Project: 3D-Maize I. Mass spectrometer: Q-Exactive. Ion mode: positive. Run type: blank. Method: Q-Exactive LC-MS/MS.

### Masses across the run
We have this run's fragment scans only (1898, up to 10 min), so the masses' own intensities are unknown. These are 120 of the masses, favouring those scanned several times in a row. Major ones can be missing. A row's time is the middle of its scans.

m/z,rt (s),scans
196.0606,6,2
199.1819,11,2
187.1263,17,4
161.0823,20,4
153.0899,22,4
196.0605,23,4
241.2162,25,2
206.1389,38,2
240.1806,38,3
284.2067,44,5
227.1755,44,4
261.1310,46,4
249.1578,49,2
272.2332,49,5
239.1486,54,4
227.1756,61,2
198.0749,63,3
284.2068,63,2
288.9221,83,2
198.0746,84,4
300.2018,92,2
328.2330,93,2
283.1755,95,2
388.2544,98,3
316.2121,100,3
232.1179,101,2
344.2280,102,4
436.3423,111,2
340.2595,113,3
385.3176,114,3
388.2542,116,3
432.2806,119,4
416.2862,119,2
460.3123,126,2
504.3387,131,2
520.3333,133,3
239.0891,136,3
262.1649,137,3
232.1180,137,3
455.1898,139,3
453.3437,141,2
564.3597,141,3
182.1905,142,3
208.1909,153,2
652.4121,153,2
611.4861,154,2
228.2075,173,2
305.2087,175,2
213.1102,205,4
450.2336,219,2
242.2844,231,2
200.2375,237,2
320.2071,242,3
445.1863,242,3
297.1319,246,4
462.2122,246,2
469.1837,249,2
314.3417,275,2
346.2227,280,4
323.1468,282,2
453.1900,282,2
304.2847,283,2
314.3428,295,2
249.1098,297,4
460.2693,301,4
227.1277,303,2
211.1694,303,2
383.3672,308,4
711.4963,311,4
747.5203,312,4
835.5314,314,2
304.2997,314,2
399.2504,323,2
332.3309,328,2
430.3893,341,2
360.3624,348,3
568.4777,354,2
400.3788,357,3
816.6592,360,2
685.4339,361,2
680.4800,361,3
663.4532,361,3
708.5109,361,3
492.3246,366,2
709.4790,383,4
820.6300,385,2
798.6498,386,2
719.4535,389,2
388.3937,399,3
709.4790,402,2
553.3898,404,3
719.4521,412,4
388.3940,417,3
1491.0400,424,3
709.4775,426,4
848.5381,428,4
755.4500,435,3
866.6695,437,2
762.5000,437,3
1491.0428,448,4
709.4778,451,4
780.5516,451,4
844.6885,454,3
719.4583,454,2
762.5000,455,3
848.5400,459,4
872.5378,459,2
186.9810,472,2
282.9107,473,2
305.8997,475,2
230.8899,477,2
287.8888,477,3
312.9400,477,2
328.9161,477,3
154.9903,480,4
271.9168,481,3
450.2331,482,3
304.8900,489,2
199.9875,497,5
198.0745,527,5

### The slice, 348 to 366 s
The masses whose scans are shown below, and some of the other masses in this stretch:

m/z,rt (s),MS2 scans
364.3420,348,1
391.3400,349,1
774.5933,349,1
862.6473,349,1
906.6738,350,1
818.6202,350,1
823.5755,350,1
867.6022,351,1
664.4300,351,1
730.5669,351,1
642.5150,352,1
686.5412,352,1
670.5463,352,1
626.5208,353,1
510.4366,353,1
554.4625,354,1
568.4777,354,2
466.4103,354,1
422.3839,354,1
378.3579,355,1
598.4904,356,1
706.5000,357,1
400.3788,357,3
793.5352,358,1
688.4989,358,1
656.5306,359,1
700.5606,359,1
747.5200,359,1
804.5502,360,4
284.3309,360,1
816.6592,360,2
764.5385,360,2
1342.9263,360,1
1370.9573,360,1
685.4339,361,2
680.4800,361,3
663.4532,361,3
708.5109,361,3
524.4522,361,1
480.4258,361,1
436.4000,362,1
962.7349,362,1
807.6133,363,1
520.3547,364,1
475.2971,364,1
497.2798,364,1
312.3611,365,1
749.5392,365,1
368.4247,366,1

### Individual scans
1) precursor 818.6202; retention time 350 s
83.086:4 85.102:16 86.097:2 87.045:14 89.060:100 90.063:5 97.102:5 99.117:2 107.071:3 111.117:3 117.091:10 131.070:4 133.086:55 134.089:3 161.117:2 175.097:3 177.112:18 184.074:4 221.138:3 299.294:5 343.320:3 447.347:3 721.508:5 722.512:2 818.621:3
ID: Ion C41H88NO14+, likely [M+NH4]+ of C41H84O14; structure open.
Assigned peaks:
  83.086 C6H11+
  85.102 C6H13+
  87.045 C4H7O2+
  89.060 C4H9O2+
  97.102 C7H13+
  117.091 C6H13O2+
  133.086 C6H13O3+
  177.112 C8H17O4+
  299.294 C19H39O2+
  818.621 precursor
Candidates for C41H84O14 [M+NH4]+, with the chance of each:
  CCCCCCCCCCCCCCCOCCOCCOCCOCCOCCOCCOCCOCCOCCOCCOCCOCCOCCO, p=50%
  not listed, p=50%

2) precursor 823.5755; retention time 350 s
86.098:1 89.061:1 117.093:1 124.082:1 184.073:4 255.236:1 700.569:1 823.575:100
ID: Comes out with scan 1, and the two masses fit one molecule, C41H84O14, as [M+NH4]+ there and [M+Na]+ here. From this scan alone: By mass alone: 89.061 C4H9O2+, 86.098 C5H12N+. Often a marker: 89.061 (polyethylene glycol unit); isomers are possible.

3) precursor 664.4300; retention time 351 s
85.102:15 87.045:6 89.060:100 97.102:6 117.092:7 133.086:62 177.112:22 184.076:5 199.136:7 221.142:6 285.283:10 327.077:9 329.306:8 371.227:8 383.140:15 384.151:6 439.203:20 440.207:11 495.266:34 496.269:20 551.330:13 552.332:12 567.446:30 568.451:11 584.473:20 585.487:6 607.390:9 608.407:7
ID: Ion C30H66NO12S+, likely [M+NH4]+ of C30H62O12S; structure open. Likely class: Organic sulfuric acids and derivatives.
Assigned peaks:
  85.102 C6H13+
  87.045 C4H7O2+
  89.060 C4H9O2+
  97.102 C7H13+
  117.092 C6H13O2+
  133.086 C6H13O3+
  177.112 C8H17O4+
  184.076 C12H10NO+
  327.077 C11H19O9S+
  329.306 C20H41O3+
  371.227 C16H35O9+
  551.330 C27H51O9S+
  567.446 C30H63O9+
Candidates for C30H62O12S [M+NH4]+, with the chance of each:
  CCCCCCCCCCCCCCOCCOCCOCCOCCOCCOCCOCCOCCOS(=O)(=O)O, p=50%
  not listed, p=50%

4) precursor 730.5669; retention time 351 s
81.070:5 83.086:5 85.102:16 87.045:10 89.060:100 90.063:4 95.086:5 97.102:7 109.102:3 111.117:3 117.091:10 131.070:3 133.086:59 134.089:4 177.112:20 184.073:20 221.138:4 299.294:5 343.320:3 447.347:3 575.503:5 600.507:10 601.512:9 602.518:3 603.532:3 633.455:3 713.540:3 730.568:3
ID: [M+NH4]+ of C37H76O12; a weak lead is CCCCCCCCCCCCCCCOCCOCCOCCOCCOCCOCCOCCOCCOCCOCCOCCO or something close to it. Likely class: Organooxygen compounds.
Assigned peaks:
  81.070 C6H9+
  83.086 C6H11+
  85.102 C6H13+
  87.045 C4H7O2+
  89.060 C4H9O2+
  95.086 C7H11+
  97.102 C7H13+
  117.091 C6H13O2+
  133.086 C6H13O3+
  177.112 C8H17O4+
  299.294 C19H39O2+
  730.568 precursor
Candidates for C37H76O12 [M+NH4]+, with the chance of each:
  CCCCCCCCCCCCCCCOCCOCCOCCOCCOCCOCCOCCOCCOCCOCCOCCO, p=41%
  not listed, p=59%

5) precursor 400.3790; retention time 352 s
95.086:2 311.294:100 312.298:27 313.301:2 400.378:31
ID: [M]+ of C24H50NO3; a weak lead is 2-hydroxyethyl-dimethyl-(2-octadecanoyloxyethyl)azanium, CCCCCCCCCCCCCCCCCC(=O)OCC[N+](C)(C)CCO or something close to it.
Assigned peaks:
  311.294 C20H39O2+
  400.378 precursor

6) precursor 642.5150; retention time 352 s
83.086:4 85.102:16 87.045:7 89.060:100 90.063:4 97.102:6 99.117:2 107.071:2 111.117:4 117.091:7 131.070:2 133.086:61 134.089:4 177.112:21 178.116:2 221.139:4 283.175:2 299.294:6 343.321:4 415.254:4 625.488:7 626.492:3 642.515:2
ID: [M+NH4]+ of C33H68O10; a weak lead is CCCCCCCCCCCCCCCOCCOCCOCCOCCOCCOCCOCCOCCOCCO or something close to it. Likely class: Organooxygen compounds.
Assigned peaks:
  83.086 C6H11+
  85.102 C6H13+
  87.045 C4H7O2+
  89.060 C4H9O2+
  97.102 C7H13+
  117.091 C6H13O2+
  133.086 C6H13O3+
  177.112 C8H17O4+
  299.294 C19H39O2+
  415.254 C18H39O10+
  625.488 C33H69O10+
  642.515 precursor

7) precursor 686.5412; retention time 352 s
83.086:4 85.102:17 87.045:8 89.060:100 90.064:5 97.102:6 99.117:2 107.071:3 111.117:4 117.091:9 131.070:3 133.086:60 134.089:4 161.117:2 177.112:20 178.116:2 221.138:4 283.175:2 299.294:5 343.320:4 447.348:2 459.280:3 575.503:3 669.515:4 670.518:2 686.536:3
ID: [M+NH4]+ of C35H72O11; a weak lead is CCCCCCCCCCCCCCCOCCOCCOCCOCCOCCOCCOCCOCCOCCOCCO or something close to it. Likely class: Organooxygen compounds.
Assigned peaks:
  83.086 C6H11+
  85.102 C6H13+
  87.045 C4H7O2+
  89.060 C4H9O2+
  97.102 C7H13+
  117.091 C6H13O2+
  133.086 C6H13O3+
  177.112 C8H17O4+
  299.294 C19H39O2+
  669.515 C35H73O11+
  686.536 precursor
Candidates for C35H72O11 [M+NH4]+, with the chance of each:
  CCCCCCCCCCCCCCCOCCOCCOCCOCCOCCOCCOCCOCCOCCOCCO, p=40%
  not listed, p=60%

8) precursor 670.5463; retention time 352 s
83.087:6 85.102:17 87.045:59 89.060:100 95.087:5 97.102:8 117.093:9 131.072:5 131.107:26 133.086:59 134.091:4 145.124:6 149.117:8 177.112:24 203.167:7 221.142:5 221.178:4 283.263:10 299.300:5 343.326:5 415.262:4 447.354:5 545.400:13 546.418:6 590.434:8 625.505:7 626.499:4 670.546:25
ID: Ion C35H76NO10+, likely [M+NH4]+ of C35H72O10; structure open. Likely class: Organooxygen compounds.
Assigned peaks:
  83.087 C6H11+
  85.102 C6H13+
  87.045 C4H7O2+
  95.087 C7H11+
  97.102 C7H13+
  131.072 C6H11O3+
  131.107 C7H15O2+
  149.117 C7H17O3+
  283.263 C18H35O2+
  670.546 precursor
Candidates for C35H72O10 [M+NH4]+, with the chance of each:
  CCCCCCCCCCCCCCCCCOCCOCCOCCOCCOCCOCCOCCOCCOCCO, p=43%
  CCCCCCCCCCCCCCCOCCOCCOCCOCCOCCOCCOCCOCCOCCOCC, p=5%
  not listed, p=52%

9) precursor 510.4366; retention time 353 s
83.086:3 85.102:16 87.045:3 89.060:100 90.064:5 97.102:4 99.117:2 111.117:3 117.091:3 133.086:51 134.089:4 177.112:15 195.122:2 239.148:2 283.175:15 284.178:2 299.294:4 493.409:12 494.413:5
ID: [M+NH4]+ of C27H56O7; a weak lead is CCCCCCCCCCCCCCCOCCOCCOCCOCCOCCOCCO or something close to it. Likely class: Organooxygen compounds.
Assigned peaks:
  85.102 C6H13+
  97.102 C7H13+
  283.175 C12H27O7+
  493.409 C27H57O7+

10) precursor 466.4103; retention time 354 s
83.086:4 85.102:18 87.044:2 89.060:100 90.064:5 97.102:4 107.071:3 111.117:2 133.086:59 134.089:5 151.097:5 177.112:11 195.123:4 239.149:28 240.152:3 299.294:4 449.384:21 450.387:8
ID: [M+NH4]+ of C25H52O6; a weak lead is CCCCCCCCCCCCCCCOCCOCCOCCOCCOCCO or something close to it. Likely class: Organooxygen compounds.
Assigned peaks:
  85.102 C6H13+
  97.102 C7H13+
  151.097 C6H15O4+
  195.123 C8H19O5+
  239.149 C10H23O6+
  449.384 C25H53O6+

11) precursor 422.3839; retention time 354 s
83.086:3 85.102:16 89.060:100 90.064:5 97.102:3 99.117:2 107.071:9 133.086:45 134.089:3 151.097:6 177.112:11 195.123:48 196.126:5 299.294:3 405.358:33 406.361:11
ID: [M+NH4]+ of C23H48O5; a weak lead is 2-[2-[2-(2-pentadecoxyethoxy)ethoxy]ethoxy]ethanol, CCCCCCCCCCCCCCCOCCOCCOCCOCCO or something close to it. Likely class: Organooxygen compounds.
Assigned peaks:
  85.102 C6H13+
  107.071 C4H11O3+
  151.097 C6H15O4+
  195.123 C8H19O5+
  405.358 C23H49O5+

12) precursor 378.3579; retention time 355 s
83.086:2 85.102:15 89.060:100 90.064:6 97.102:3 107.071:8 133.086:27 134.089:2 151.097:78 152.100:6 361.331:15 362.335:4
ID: [M+NH4]+ of C21H44O4; a weak lead is 2-[2-(2-pentadecoxyethoxy)ethoxy]ethanol, CCCCCCCCCCCCCCCOCCOCCOCCO or something close to it. Likely class: Organooxygen compounds.
Assigned peaks:
  85.102 C6H13+
  107.071 C4H11O3+
  151.097 C6H15O4+
  361.331 C21H45O4+

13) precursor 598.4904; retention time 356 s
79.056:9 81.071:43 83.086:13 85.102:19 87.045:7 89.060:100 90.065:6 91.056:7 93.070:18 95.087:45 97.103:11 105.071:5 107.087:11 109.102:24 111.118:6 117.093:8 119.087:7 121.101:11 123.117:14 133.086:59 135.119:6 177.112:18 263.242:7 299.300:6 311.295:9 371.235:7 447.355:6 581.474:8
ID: [M+NH4]+ of C31H64O9; a weak lead is CCCCCCCCCCCCCCCOCCOCCOCCOCCOCCOCCOCCOCCO or something close to it. Likely class: Organooxygen compounds.
Assigned peaks:
  79.056 C6H7+
  81.071 C6H9+
  83.086 C6H11+
  85.102 C6H13+
  87.045 C4H7O2+
  91.056 C7H7+
  93.070 C7H9+
  105.071 C8H9+
  109.102 C8H13+
  121.101 C9H13+
  123.117 C9H15+
  311.295 C20H39O2+
Candidates for C31H64O9 [M+NH4]+, with the chance of each:
  CCCCCCCCCCCCCCCOCCOCCOCCOCCOCCOCCOCCOCCO, p=35%
  not listed, p=65%

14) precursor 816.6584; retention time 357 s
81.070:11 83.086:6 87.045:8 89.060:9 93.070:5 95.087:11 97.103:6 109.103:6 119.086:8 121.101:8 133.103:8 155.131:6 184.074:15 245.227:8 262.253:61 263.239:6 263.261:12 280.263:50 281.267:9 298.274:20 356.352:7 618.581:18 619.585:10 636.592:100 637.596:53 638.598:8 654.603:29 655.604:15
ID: Tentatively the lipid HexCer 40:1;O4 (C46H89NO10, [M+H]+).
Assigned peaks:
  81.070 C6H9+
  83.086 C6H11+
  87.045 C4H7O2+
  93.070 C7H9+
  119.086 C9H11+
  121.101 C9H13+
  245.227 C18H29+
  262.253 C18H32N+
  263.239 C18H31O+
  280.263 C18H34NO+
  298.274 C18H36NO2+
  356.352 C22H46NO2+
  618.581 C40H76NO3+
  619.585 C44H75O+
  636.592 C40H78NO4+
  637.596 C44H77O2+
  654.603 C40H80NO5+
  655.604 C44H79O3+

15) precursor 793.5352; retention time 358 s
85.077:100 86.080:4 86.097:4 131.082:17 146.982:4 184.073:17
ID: By mass alone: 131.082 C5H11N2O2+, 85.077 C4H9N2+.

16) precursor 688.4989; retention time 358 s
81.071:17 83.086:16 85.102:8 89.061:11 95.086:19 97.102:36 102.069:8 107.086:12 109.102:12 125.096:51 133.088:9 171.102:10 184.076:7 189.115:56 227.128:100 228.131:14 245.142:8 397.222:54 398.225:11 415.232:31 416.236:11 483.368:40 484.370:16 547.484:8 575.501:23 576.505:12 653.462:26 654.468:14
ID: Composition C37H70NO10+; not identified further. Likely class: Glycerolipids.
Assigned peaks:
  81.071 C6H9+
  83.086 C6H11+
  85.102 C6H13+
  95.086 C7H11+
  97.102 C7H13+
  107.086 C8H11+
  109.102 C8H13+
  125.096 C8H13O+
  171.102 C9H15O3+
  184.076 C12H10NO+
  189.115 C12H15NO+•
  227.128 C12H19O4+
  415.232 C21H35O8+
  483.368 C28H51O6+
  653.462 C37H65O9+

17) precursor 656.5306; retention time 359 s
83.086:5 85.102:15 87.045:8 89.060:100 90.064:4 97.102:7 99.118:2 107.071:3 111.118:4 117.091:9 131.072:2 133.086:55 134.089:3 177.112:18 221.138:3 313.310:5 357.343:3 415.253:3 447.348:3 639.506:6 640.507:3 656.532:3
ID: [M+NH4]+ of C34H70O10; a weak lead is CCCCCCCCCCCCCCCCOCCOCCOCCOCCOCCOCCOCCOCCOCCO or something close to it. Likely class: Organooxygen compounds.
Assigned peaks:
  83.086 C6H11+
  85.102 C6H13+
  87.045 C4H7O2+
  97.102 C7H13+
  117.091 C6H13O2+
  313.310 C20H41O2+
  639.506 C34H71O10+
  656.532 precursor

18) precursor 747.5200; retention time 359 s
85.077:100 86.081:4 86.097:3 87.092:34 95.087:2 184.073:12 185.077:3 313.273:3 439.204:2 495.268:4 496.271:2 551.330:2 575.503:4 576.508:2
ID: By mass alone: 87.092 C4H11N2+, 85.077 C4H9N2+.

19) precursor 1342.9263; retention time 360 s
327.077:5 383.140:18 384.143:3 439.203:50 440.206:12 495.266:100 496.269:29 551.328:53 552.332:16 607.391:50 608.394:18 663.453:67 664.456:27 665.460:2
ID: Tentative composition C84H130NO8P2+. Another ion of the same compound would help confirm this. Much of the strong signal is not assigned to this ion.

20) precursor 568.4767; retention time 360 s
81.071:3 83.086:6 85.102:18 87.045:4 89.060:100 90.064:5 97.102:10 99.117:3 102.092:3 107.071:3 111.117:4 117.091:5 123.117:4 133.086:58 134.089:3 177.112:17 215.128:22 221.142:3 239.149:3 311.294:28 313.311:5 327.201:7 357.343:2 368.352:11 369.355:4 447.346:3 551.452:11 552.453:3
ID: [M+NH4]+ of C30H62O8; a weak lead is CCCCCCCCCCCCCCCCOCCOCCOCCOCCOCCOCCOCCO or something close to it. Likely class: Organooxygen compounds.
Assigned peaks:
  83.086 C6H11+
  85.102 C6H13+
  87.045 C4H7O2+
  97.102 C7H13+
  117.091 C6H13O2+
  123.117 C9H15+
  215.128 C11H19O4+
  311.294 C20H39O2+
  327.201 C14H31O8+
  551.452 C30H63O8+

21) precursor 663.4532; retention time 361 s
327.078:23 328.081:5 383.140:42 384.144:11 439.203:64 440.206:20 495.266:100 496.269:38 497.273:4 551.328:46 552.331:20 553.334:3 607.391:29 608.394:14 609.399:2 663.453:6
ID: Tris(2,4-di-tert-butylphenyl)phosphate, C42H63O4P, [M+H]+, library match (level 2). SMILES CC(C)(C)c1ccc(OP(=O)(Oc2ccc(C(C)(C)C)cc2C(C)(C)C)Oc2ccc(C(C)(C)C)cc2C(C)(C)C)c(C(C)(C)C)c1. Class: Organic acids and derivatives / Organic phosphoric acids and derivatives.
Assigned peaks:
  327.078 C18H16O4P+
  383.140 C22H24O4P+
  439.203 C26H32O4P+
  495.266 C30H40O4P+
  551.328 C34H48O4P+
  607.391 C38H56O4P+
  663.453 precursor

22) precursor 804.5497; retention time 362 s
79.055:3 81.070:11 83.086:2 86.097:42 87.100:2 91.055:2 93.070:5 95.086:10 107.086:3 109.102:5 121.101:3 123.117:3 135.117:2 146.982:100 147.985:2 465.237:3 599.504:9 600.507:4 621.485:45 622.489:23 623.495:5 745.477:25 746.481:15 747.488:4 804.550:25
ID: Tentatively the lipid PC 36:4 (C44H80NO8P, [M+Na]+).
Assigned peaks:
  81.070 C6H9+
  86.097 C5H12N+
  93.070 C7H9+
  95.086 C7H11+
  109.102 C8H13+
  146.982 C2H5NaO4P+
  745.477 C41H71NaO8P+
  746.481 C40H70NNaO8P+
  804.550 precursor

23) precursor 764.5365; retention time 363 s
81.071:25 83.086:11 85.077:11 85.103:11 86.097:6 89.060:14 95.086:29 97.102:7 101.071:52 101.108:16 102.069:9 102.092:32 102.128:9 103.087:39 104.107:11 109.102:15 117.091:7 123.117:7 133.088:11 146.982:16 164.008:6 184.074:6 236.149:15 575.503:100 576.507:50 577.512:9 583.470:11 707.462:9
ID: By mass alone: 123.117 C9H15+, 109.102 C8H13+, 104.107 C5H14NO+, 103.087 C4H11N2O+, 102.128 C6H16N+, 101.108 C5H13N2+, 101.071 C4H9N2O+, 97.102 C7H13+, 95.086 C7H11+, 89.060 C4H9O2+, 86.097 C5H12N+, 85.103 C6H13+, 85.077 C4H9N2+, 83.086 C6H11+, 81.071 C6H9+.

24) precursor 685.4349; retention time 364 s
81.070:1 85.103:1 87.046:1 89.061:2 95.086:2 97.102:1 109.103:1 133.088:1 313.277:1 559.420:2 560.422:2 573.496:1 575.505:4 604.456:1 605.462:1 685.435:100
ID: Elutes with scan 21, and the two masses fit one molecule, C42H63O4P, as [M+H]+ there and [M+Na]+ here. The ion is then C42H63NaO4P+.

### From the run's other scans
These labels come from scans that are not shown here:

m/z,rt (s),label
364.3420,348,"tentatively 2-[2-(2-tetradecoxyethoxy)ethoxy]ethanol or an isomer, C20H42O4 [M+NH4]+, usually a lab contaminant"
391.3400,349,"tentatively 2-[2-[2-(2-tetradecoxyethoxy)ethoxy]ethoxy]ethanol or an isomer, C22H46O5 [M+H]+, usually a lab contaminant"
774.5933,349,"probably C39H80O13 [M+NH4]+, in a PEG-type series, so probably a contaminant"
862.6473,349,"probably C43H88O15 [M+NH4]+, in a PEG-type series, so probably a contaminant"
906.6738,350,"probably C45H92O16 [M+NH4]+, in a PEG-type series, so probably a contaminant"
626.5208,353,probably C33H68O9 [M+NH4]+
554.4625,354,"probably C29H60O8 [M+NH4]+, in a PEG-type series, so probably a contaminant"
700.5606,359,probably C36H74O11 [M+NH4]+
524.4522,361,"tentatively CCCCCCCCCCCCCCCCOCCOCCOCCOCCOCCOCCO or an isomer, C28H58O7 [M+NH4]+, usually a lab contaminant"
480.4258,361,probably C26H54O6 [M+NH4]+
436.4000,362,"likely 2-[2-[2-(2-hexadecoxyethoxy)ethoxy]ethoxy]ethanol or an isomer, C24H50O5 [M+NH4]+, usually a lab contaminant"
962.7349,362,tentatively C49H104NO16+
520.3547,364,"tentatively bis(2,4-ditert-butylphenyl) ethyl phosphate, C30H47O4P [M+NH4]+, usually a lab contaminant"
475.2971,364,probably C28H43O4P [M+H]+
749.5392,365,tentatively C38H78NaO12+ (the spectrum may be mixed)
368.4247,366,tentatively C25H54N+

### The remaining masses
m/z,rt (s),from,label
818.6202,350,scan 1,"probably C41H84O14 [M+NH4]+, in a PEG-type series, so probably a contaminant"
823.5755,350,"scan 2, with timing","probably [M+Na]+ of the molecule that gives 818.6202 (C41H84O14), in a PEG-type series, so probably a contaminant"
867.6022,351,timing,"probably [M+Na]+ of the molecule that gives 862.6473 (C43H88O15), in a PEG-type series, so probably a contaminant"
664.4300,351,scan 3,probably C30H62O12S [M+NH4]+
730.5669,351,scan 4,"tentatively CCCCCCCCCCCCCCCOCCOCCOCCOCCOCCOCCOCCOCCOCCOCCOCCO or an isomer, C37H76O12 [M+NH4]+, usually a lab contaminant"
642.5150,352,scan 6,"tentatively CCCCCCCCCCCCCCCOCCOCCOCCOCCOCCOCCOCCOCCOCCO or an isomer, C33H68O10 [M+NH4]+, usually a lab contaminant"
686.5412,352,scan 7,"tentatively CCCCCCCCCCCCCCCOCCOCCOCCOCCOCCOCCOCCOCCOCCOCCO or an isomer, C35H72O11 [M+NH4]+, usually a lab contaminant"
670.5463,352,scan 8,probably C35H72O10 [M+NH4]+
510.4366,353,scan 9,"tentatively CCCCCCCCCCCCCCCOCCOCCOCCOCCOCCOCCO or an isomer, C27H56O7 [M+NH4]+, usually a lab contaminant"
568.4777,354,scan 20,"tentatively CCCCCCCCCCCCCCCCOCCOCCOCCOCCOCCOCCOCCO or an isomer, C30H62O8 [M+NH4]+, usually a lab contaminant"
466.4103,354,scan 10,"tentatively CCCCCCCCCCCCCCCOCCOCCOCCOCCOCCO or an isomer, C25H52O6 [M+NH4]+, usually a lab contaminant"
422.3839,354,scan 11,"tentatively 2-[2-[2-(2-pentadecoxyethoxy)ethoxy]ethoxy]ethanol or an isomer, C23H48O5 [M+NH4]+, usually a lab contaminant"
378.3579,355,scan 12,"tentatively 2-[2-(2-pentadecoxyethoxy)ethoxy]ethanol or an isomer, C21H44O4 [M+NH4]+, usually a lab contaminant"
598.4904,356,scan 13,"tentatively CCCCCCCCCCCCCCCOCCOCCOCCOCCOCCOCCOCCOCCO or an isomer, C31H64O9 [M+NH4]+, usually a lab contaminant"
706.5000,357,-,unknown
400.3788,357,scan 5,"tentatively 2-hydroxyethyl-dimethyl-(2-octadecanoyloxyethyl)azanium or an isomer, C24H50NO3 [M]+, usually a lab contaminant"
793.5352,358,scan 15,unknown
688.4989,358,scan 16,C37H70NO10+
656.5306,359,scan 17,"tentatively CCCCCCCCCCCCCCCCOCCOCCOCCOCCOCCOCCOCCOCCOCCO or an isomer, C34H70O10 [M+NH4]+, usually a lab contaminant"
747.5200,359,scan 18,unknown
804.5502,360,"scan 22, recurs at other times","tentatively PC 36:4, C44H80NO8P [M+Na]+ (perhaps background, or a peak's tail)"
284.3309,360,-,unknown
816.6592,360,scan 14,"tentatively HexCer 40:1;O4, C46H89NO10 [M+H]+"
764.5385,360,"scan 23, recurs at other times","unknown (perhaps background, or a peak's tail)"
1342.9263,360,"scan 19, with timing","probably [2M+NH4]+ of the molecule that gives 663.4532 (putatively Tris(2,4-di-tert-butylphenyl)phosphate), usually a lab contaminant"
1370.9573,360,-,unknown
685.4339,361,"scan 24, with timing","probably [M+Na]+ of the molecule that gives 663.4532 (putatively Tris(2,4-di-tert-butylphenyl)phosphate), usually a lab contaminant"
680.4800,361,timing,"probably [M+NH4]+ of the molecule that gives 663.4532 (putatively Tris(2,4-di-tert-butylphenyl)phosphate), usually a lab contaminant"
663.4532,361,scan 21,"putatively Tris(2,4-di-tert-butylphenyl)phosphate, C42H63O4P [M+H]+, usually a lab contaminant"
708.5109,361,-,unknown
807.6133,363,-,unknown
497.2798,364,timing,probably [M+Na]+ of the molecule that gives 475.2971 (C28H43O4P)
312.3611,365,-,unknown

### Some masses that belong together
- At 349 s, 2 masses probably come from one molecule, C43H88O15, in a PEG-type series, so probably a contaminant: 862.6473 [M+NH4]+ and 867.6022 [M+Na]+.
- At 350 s, 2 masses probably come from one molecule, C41H84O14, in a PEG-type series, so probably a contaminant: 818.6202 [M+NH4]+ and 823.5755 [M+Na]+.
- At 361 s, 4 masses probably come from one molecule, putatively Tris(2,4-di-tert-butylphenyl)phosphate (C42H63O4P), usually a lab contaminant: 663.4532 [M+H]+, 685.4339 [M+Na]+, 680.4800 [M+NH4]+ and 1342.9263 [2M+NH4]+.
- At 364 s, 2 masses probably come from one molecule, C28H43O4P: 475.2971 [M+H]+ and 497.2798 [M+Na]+.